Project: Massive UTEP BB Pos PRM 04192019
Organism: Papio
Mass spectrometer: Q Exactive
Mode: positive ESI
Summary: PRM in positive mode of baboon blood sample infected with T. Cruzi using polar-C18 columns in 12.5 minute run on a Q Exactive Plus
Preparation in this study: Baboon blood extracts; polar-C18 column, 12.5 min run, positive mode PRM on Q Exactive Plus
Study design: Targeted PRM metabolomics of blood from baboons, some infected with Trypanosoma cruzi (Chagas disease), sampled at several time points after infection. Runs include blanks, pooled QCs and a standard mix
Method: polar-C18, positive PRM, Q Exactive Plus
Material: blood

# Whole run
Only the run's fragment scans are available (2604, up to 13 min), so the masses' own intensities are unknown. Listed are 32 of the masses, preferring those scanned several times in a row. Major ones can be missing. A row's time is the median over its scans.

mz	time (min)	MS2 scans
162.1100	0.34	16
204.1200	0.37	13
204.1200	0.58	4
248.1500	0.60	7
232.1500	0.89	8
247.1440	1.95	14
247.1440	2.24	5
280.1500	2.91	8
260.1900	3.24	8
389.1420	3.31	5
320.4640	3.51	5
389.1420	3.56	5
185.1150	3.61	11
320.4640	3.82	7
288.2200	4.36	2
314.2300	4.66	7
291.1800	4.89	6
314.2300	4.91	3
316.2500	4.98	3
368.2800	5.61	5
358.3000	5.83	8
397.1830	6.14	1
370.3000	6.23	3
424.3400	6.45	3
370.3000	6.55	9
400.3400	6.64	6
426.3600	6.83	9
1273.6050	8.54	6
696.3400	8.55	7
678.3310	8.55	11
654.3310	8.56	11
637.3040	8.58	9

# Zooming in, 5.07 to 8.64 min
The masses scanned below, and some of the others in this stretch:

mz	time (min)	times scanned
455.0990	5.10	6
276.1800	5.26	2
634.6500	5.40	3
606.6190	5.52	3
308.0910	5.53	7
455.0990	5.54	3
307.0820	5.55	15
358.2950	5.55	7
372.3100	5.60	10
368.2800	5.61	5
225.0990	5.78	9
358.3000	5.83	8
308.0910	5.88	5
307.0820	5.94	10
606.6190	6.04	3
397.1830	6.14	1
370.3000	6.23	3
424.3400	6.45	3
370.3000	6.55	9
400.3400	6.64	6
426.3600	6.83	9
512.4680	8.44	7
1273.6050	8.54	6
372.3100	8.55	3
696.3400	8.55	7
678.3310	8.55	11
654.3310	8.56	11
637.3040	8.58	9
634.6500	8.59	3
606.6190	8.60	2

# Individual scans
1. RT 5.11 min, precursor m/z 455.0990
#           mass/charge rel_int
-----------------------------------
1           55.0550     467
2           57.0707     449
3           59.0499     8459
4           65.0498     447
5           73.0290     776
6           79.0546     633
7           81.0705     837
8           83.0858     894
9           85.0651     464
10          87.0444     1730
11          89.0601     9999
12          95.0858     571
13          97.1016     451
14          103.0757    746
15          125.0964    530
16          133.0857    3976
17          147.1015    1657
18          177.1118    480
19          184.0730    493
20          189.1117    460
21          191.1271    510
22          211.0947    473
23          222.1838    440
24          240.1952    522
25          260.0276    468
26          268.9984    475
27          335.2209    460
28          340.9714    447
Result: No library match. Tentative formulas, best first: C20H23O10S+, score 0.22. Low-mass fragments fit 95.0858 C7H11+, 89.0601 C4H9O2+, 87.0444 C4H7O2+, 83.0858 C6H11+, 81.0705 C6H9+, 79.0546 C6H7+, 73.0290 C3H5O2+, 59.0499 C3H7O+. Commonly read as 89.0601 (polyethylene glycol unit), though other structures fit.

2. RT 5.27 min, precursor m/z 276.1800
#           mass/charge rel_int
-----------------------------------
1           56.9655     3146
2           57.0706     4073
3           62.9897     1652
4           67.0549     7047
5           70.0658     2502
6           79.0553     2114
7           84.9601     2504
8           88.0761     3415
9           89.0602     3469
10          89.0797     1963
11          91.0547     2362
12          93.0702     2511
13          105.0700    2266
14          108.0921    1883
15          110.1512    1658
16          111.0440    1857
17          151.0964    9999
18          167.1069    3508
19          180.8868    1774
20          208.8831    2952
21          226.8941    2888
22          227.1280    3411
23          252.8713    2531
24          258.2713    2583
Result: Best ion formula, uncertain: C13H26NO5+. A better scan would help confirm this. Confidence 0.83.
Peak assignments: 227.1280: C12H19O4+ | 167.1069: C10H15O2+ | 151.0964: C6H15O4+ (loss of C7H11NO) | 111.0440: C6H7O2+ | 105.0700: C8H9+ | 93.0702: C7H9+ | 91.0547: C7H7+ | 89.0602: C4H9O2+ (loss of C9H17NO3) | 79.0553: C6H7+ | 67.0549: C5H7+ | 57.0706: C4H9+

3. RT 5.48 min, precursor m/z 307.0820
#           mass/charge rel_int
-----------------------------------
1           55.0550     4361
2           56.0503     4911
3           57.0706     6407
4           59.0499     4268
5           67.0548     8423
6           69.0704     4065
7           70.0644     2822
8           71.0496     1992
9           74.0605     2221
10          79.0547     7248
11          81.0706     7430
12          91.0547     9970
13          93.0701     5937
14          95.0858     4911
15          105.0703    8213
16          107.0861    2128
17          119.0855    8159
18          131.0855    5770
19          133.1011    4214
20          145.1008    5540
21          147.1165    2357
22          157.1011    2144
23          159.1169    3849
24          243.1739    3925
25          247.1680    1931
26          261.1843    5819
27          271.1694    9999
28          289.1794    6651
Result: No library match. No confident formula. Low-mass fragments fit 107.0861 C8H11+, 105.0703 C8H9+, 95.0858 C7H11+, 93.0701 C7H9+, 91.0547 C7H7+, 81.0706 C6H9+, 79.0547 C6H7+, 74.0605 C3H8NO+, 70.0644 C4H8N+, 69.0704 C5H9+, 67.0548 C5H7+, 59.0499 C3H7O+, 57.0706 C4H9+, 56.0503 C3H6N+, 55.0550 C4H7+. Commonly read as 91.0547 (benzyl or tropylium), 70.0644 (proline immonium), though other structures fit.

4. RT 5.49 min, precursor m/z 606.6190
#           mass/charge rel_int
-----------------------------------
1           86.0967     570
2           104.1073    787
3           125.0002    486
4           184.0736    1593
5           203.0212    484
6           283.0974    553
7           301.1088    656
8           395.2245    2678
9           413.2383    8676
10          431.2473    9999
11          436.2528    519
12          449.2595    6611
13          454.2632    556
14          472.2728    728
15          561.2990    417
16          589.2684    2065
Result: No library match. No confident formula. Low-mass fragments fit 104.1073 C5H14NO+, 86.0967 C5H12N+.

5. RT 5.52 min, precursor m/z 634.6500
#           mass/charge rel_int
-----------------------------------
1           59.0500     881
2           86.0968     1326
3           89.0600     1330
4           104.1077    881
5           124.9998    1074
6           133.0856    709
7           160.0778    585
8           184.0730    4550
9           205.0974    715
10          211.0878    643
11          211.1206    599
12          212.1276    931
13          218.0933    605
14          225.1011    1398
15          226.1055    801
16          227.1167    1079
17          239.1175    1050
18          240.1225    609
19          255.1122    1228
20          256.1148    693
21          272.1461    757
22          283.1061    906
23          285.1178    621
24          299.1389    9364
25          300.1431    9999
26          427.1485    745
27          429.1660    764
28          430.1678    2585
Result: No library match. No confident formula. Low-mass fragments fit 104.1077 C5H14NO+, 89.0600 C4H9O2+, 86.0968 C5H12N+, 59.0500 C3H7O+.

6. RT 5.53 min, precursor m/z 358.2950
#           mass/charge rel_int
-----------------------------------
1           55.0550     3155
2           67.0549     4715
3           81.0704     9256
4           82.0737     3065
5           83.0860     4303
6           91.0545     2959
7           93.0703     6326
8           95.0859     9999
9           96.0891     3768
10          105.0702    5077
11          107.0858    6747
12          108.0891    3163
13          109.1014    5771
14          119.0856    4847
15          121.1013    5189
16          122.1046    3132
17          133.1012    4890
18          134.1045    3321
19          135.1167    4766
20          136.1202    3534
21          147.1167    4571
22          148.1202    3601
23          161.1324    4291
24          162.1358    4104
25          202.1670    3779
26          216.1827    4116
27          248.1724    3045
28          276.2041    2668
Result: Best ion formula, uncertain: C20H40NO4+. A better scan would help confirm this. Confidence 0.75.
Peak assignments: 161.1324: C12H17+ | 147.1167: C11H15+ | 135.1167: C10H15+ | 133.1012: C10H13+ | 121.1013: C9H13+ | 119.0856: C9H11+ | 109.1014: C8H13+ | 107.0858: C8H11+ | 105.0702: C8H9+ | 95.0859: C7H11+ | 93.0703: C7H9+ | 91.0545: C7H7+ | 83.0860: C6H11+ | 81.0704: C6H9+ | 67.0549: C5H7+ | 55.0550: C4H7+

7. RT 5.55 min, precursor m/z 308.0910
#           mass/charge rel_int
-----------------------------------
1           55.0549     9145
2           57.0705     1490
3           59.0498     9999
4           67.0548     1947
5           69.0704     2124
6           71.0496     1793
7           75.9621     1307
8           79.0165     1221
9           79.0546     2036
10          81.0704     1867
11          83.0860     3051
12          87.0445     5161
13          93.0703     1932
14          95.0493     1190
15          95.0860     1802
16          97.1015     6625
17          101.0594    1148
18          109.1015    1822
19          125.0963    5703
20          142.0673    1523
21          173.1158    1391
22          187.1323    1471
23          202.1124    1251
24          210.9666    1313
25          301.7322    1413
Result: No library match. Tentative formulas, best first: C18H14NO4+, score 0.49; C10H18N3O6S+, score 0.09. Low-mass fragments fit 109.1015 C8H13+, 97.1015 C7H13+, 95.0860 C7H11+, 93.0703 C7H9+, 87.0445 C4H7O2+, 83.0860 C6H11+, 81.0704 C6H9+, 79.0546 C6H7+, 69.0704 C5H9+, 67.0548 C5H7+, 59.0498 C3H7O+, 57.0705 C4H9+, 55.0549 C4H7+.

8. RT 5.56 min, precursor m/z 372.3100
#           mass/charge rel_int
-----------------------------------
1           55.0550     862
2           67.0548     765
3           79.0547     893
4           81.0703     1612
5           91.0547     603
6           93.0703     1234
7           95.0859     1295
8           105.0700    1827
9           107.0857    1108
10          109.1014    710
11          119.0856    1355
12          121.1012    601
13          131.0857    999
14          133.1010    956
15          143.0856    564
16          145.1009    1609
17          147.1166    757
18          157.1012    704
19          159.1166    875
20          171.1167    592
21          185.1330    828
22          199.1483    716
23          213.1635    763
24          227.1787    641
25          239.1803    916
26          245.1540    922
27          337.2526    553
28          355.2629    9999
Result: Best ion formula, uncertain: C21H42NO4+. A better scan would help confirm this. Confidence 0.78.
Peak assignments: 199.1483: C15H19+ | 185.1330: C14H17+ | 171.1167: C13H15+ | 159.1166: C12H15+ | 157.1012: C12H13+ | 147.1166: C11H15+ | 145.1009: C11H13+ | 143.0856: C11H11+ | 133.1010: C10H13+ | 131.0857: C10H11+ | 121.1012: C9H13+ | 119.0856: C9H11+ | 109.1014: C8H13+ | 107.0857: C8H11+ | 105.0700: C8H9+ | 95.0859: C7H11+ | 93.0703: C7H9+ | 91.0547: C7H7+ | 81.0703: C6H9+ | 79.0547: C6H7+ | 67.0548: C5H7+ | 55.0550: C4H7+

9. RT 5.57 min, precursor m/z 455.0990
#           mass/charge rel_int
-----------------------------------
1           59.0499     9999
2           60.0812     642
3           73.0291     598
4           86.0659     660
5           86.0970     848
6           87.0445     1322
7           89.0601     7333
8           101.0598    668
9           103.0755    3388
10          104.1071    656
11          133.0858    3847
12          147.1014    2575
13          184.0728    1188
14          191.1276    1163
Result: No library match. No confident formula. Low-mass fragments fit 104.1071 C5H14NO+, 89.0601 C4H9O2+, 87.0445 C4H7O2+, 86.0970 C5H12N+, 73.0291 C3H5O2+, 60.0812 C3H10N+, 59.0499 C3H7O+. Commonly read as 89.0601 (polyethylene glycol unit), though other structures fit.

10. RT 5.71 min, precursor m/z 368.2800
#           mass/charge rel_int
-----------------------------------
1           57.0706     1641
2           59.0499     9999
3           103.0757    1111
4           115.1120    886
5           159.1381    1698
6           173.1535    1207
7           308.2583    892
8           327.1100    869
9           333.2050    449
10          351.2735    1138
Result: Best ion formula, uncertain: C21H38NO4+. Confidence 0.87.
Peak assignments: 308.2583: C19H34NO2+ (loss of C2H4O2) | 173.1535: C10H21O2+ (loss of C11H17NO2) | 159.1381: C9H19O2+ | 115.1120: C7H15O+ | 103.0757: C5H11O2+ | 59.0499: C3H7O+ | 57.0706: C4H9+

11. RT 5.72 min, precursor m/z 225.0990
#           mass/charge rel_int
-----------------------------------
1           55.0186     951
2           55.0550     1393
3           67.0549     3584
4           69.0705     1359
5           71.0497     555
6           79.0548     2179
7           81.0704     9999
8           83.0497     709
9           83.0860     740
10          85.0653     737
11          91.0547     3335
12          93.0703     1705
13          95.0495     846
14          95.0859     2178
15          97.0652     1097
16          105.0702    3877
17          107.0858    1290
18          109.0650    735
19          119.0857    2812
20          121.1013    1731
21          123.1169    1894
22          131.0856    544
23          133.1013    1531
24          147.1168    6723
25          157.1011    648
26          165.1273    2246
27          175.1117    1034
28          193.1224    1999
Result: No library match. No confident formula. Low-mass fragments fit 131.0856 C10H11+, 121.1013 C9H13+, 119.0857 C9H11+, 107.0858 C8H11+, 105.0702 C8H9+, 95.0859 C7H11+, 93.0703 C7H9+, 91.0547 C7H7+, 83.0860 C6H11+, 81.0704 C6H9+, 79.0548 C6H7+, 69.0705 C5H9+, 67.0549 C5H7+, 55.0550 C4H7+, 55.0186 C3H3O+. Commonly read as 91.0547 (benzyl or tropylium), though other structures fit.

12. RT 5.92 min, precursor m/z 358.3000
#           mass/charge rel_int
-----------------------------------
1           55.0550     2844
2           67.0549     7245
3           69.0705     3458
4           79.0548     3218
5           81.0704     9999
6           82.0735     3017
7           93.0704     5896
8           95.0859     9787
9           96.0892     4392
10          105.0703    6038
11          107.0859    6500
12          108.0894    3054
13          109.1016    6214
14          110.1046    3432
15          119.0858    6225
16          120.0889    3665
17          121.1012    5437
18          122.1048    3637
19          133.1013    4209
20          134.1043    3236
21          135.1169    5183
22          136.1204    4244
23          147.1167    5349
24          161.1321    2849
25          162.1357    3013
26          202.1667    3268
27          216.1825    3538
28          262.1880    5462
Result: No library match. No confident formula. Low-mass fragments fit 119.0858 C9H11+, 109.1016 C8H13+, 107.0859 C8H11+, 105.0703 C8H9+, 95.0859 C7H11+, 93.0704 C7H9+, 81.0704 C6H9+, 79.0548 C6H7+, 69.0705 C5H9+, 67.0549 C5H7+, 55.0550 C4H7+.

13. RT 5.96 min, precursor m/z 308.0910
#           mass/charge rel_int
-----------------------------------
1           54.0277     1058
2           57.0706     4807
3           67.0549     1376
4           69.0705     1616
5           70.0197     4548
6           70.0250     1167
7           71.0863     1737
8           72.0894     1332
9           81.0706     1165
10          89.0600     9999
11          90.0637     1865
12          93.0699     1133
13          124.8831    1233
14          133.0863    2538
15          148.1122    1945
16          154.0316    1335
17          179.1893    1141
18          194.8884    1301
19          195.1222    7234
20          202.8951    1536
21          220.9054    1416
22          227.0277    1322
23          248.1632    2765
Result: Ion formula C16H15NNaO4+; adduct and structure open. This ion alone may not settle the call.

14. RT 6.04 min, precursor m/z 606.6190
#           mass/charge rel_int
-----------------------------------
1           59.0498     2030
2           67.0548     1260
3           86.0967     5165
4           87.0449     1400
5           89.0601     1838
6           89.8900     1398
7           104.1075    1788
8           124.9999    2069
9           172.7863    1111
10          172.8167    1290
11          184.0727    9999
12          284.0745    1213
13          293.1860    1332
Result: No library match. No confident formula. Low-mass fragments fit 104.1075 C5H14NO+, 89.0601 C4H9O2+, 87.0449 C4H7O2+, 86.0967 C5H12N+, 67.0548 C5H7+, 59.0498 C3H7O+. Commonly read as 104.1075 (choline), 89.0601 (polyethylene glycol unit), though other structures fit.

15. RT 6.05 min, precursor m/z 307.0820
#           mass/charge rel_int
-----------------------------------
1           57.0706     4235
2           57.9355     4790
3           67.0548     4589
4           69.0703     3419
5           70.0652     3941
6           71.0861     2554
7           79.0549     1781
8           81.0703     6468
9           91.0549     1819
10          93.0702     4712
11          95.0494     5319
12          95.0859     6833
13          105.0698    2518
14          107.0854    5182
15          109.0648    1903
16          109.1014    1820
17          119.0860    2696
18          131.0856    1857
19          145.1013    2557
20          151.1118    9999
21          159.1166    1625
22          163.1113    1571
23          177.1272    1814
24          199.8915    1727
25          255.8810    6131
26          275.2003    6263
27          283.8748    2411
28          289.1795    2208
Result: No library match. No confident formula. Low-mass fragments fit 131.0856 C10H11+, 119.0860 C9H11+, 109.1014 C8H13+, 95.0859 C7H11+, 93.0702 C7H9+, 91.0549 C7H7+, 81.0703 C6H9+, 79.0549 C6H7+, 71.0861 C5H11+, 70.0652 C4H8N+, 69.0703 C5H9+, 67.0548 C5H7+, 57.0706 C4H9+. Commonly read as 91.0549 (benzyl or tropylium), 70.0652 (proline immonium), though other structures fit.

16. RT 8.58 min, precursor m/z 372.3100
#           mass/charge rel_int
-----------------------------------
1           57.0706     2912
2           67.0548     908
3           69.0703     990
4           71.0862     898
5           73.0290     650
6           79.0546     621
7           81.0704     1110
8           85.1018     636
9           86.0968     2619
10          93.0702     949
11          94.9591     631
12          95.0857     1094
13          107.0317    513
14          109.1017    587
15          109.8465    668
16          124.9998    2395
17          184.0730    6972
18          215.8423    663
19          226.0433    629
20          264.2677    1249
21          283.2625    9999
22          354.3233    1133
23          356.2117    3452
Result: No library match. No confident formula. Low-mass fragments fit 109.1017 C8H13+, 95.0857 C7H11+, 93.0702 C7H9+, 86.0968 C5H12N+, 85.1018 C6H13+, 81.0704 C6H9+, 79.0546 C6H7+, 73.0290 C3H5O2+, 71.0862 C5H11+, 69.0703 C5H9+, 67.0548 C5H7+, 57.0706 C4H9+.

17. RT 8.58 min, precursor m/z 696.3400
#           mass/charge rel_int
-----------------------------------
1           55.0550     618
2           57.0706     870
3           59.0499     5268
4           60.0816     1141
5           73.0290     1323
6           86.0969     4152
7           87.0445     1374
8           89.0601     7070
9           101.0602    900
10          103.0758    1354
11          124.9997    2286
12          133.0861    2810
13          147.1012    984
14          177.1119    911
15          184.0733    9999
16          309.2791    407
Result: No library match. No confident formula. Low-mass fragments fit 89.0601 C4H9O2+, 87.0445 C4H7O2+, 86.0969 C5H12N+, 73.0290 C3H5O2+, 60.0816 C3H10N+, 59.0499 C3H7O+, 57.0706 C4H9+, 55.0550 C4H7+. Commonly read as 89.0601 (polyethylene glycol unit), though other structures fit.

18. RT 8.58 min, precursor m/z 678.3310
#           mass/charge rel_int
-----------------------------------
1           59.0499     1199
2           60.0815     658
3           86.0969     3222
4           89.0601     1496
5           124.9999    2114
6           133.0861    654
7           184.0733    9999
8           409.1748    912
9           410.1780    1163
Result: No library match. No confident formula. Low-mass fragments fit 89.0601 C4H9O2+, 86.0969 C5H12N+, 60.0815 C3H10N+, 59.0499 C3H7O+.

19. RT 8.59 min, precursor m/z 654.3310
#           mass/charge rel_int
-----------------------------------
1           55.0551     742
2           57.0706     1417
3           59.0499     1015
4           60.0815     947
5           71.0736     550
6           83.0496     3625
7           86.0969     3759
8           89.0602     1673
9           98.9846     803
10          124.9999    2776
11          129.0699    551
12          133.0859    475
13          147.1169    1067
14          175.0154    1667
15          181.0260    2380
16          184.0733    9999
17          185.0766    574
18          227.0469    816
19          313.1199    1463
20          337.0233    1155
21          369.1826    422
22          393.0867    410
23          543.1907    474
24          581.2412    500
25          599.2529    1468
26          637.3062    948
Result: Best ion formula, uncertain: C33H54NO8P2+. A better scan would help confirm this. Confidence 0.79.
Peak assignments: 637.3062: C33H51O8P2+ (loss of NH3) | 581.2412: C29H43O8P2+ (loss of C4H11N) | 393.0867: C15H23O8P2+ | 369.1826: C19H30O5P+ | 313.1199: C15H22O5P+ | 227.0469: C10H12O4P+ | 184.0733: C5H15NO4P+ | 181.0260: C5H10O5P+ | 175.0154: C6H8O4P+ | 147.1169: C11H15+ | 129.0699: C10H9+ | 124.9999: C2H6O4P+ | 98.9846: H4O4P+ | 83.0496: C5H7O+ | 59.0499: C3H7O+ | 57.0706: C4H9+ | 55.0551: C4H7+

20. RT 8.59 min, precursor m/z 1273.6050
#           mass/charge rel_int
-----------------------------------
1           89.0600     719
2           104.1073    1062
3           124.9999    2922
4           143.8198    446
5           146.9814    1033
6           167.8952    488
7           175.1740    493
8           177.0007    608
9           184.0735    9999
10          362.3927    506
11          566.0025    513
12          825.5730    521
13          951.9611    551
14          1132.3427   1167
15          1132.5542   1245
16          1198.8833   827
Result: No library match. No confident formula. Low-mass fragments fit 104.1073 C5H14NO+, 89.0600 C4H9O2+.

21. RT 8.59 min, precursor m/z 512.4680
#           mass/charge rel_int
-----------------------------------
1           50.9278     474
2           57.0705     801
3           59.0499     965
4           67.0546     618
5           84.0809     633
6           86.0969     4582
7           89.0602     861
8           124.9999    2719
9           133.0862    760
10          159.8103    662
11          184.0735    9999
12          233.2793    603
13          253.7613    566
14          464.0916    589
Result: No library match. No confident formula. Low-mass fragments fit 89.0602 C4H9O2+, 86.0969 C5H12N+, 84.0809 C5H10N+, 67.0546 C5H7+, 59.0499 C3H7O+, 57.0705 C4H9+.

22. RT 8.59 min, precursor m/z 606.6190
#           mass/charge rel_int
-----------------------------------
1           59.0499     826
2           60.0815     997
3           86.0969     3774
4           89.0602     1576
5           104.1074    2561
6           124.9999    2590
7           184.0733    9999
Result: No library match. No confident formula. Low-mass fragments fit 104.1074 C5H14NO+, 89.0602 C4H9O2+, 86.0969 C5H12N+, 60.0815 C3H10N+, 59.0499 C3H7O+. Commonly read as 104.1074 (choline), 89.0602 (polyethylene glycol unit), though other structures fit.

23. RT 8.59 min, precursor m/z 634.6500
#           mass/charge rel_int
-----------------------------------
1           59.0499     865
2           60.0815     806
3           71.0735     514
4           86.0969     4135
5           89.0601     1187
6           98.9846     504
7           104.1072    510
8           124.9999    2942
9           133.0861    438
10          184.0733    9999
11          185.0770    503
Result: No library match. No confident formula. Low-mass fragments fit 104.1072 C5H14NO+, 89.0601 C4H9O2+, 86.0969 C5H12N+, 60.0815 C3H10N+, 59.0499 C3H7O+.

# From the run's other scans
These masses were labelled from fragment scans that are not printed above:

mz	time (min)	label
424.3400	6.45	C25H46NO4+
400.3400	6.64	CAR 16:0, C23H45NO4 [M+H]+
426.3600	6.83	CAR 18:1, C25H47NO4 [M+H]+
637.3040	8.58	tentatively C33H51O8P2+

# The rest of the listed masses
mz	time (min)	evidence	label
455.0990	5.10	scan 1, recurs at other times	unknown (perhaps background, or a peak's tail)
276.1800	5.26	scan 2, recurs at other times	tentatively C13H26NO5+ (perhaps background, or a peak's tail)
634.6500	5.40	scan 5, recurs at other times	unknown (perhaps background, or a peak's tail)
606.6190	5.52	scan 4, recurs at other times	unknown (perhaps background, or a peak's tail)
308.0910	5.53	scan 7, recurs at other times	unknown (perhaps background, or a peak's tail)
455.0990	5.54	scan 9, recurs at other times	unknown (perhaps background, or a peak's tail)
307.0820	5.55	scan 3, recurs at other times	unknown (perhaps background, or a peak's tail)
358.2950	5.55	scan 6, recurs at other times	tentatively C20H40NO4+ (perhaps background, or a peak's tail)
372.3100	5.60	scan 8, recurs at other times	tentatively C21H42NO4+ (perhaps background, or a peak's tail)
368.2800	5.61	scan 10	tentatively C21H38NO4+
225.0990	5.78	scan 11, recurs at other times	unknown (perhaps background, or a peak's tail)
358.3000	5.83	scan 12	unknown
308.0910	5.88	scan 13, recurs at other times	probably C16H15NNaO4+ (perhaps background, or a peak's tail)
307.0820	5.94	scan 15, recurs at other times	unknown (perhaps background, or a peak's tail)
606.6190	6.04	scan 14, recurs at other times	unknown (perhaps background, or a peak's tail)
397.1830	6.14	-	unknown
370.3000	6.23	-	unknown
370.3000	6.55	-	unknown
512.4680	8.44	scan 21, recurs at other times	unknown (perhaps background, or a peak's tail)
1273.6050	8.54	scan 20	unknown
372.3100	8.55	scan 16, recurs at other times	unknown (perhaps background, or a peak's tail)
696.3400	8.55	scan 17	unknown
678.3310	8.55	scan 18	unknown
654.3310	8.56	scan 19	tentatively C33H54NO8P2+
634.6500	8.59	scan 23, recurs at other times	unknown (perhaps background, or a peak's tail)
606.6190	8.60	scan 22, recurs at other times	unknown (perhaps background, or a peak's tail)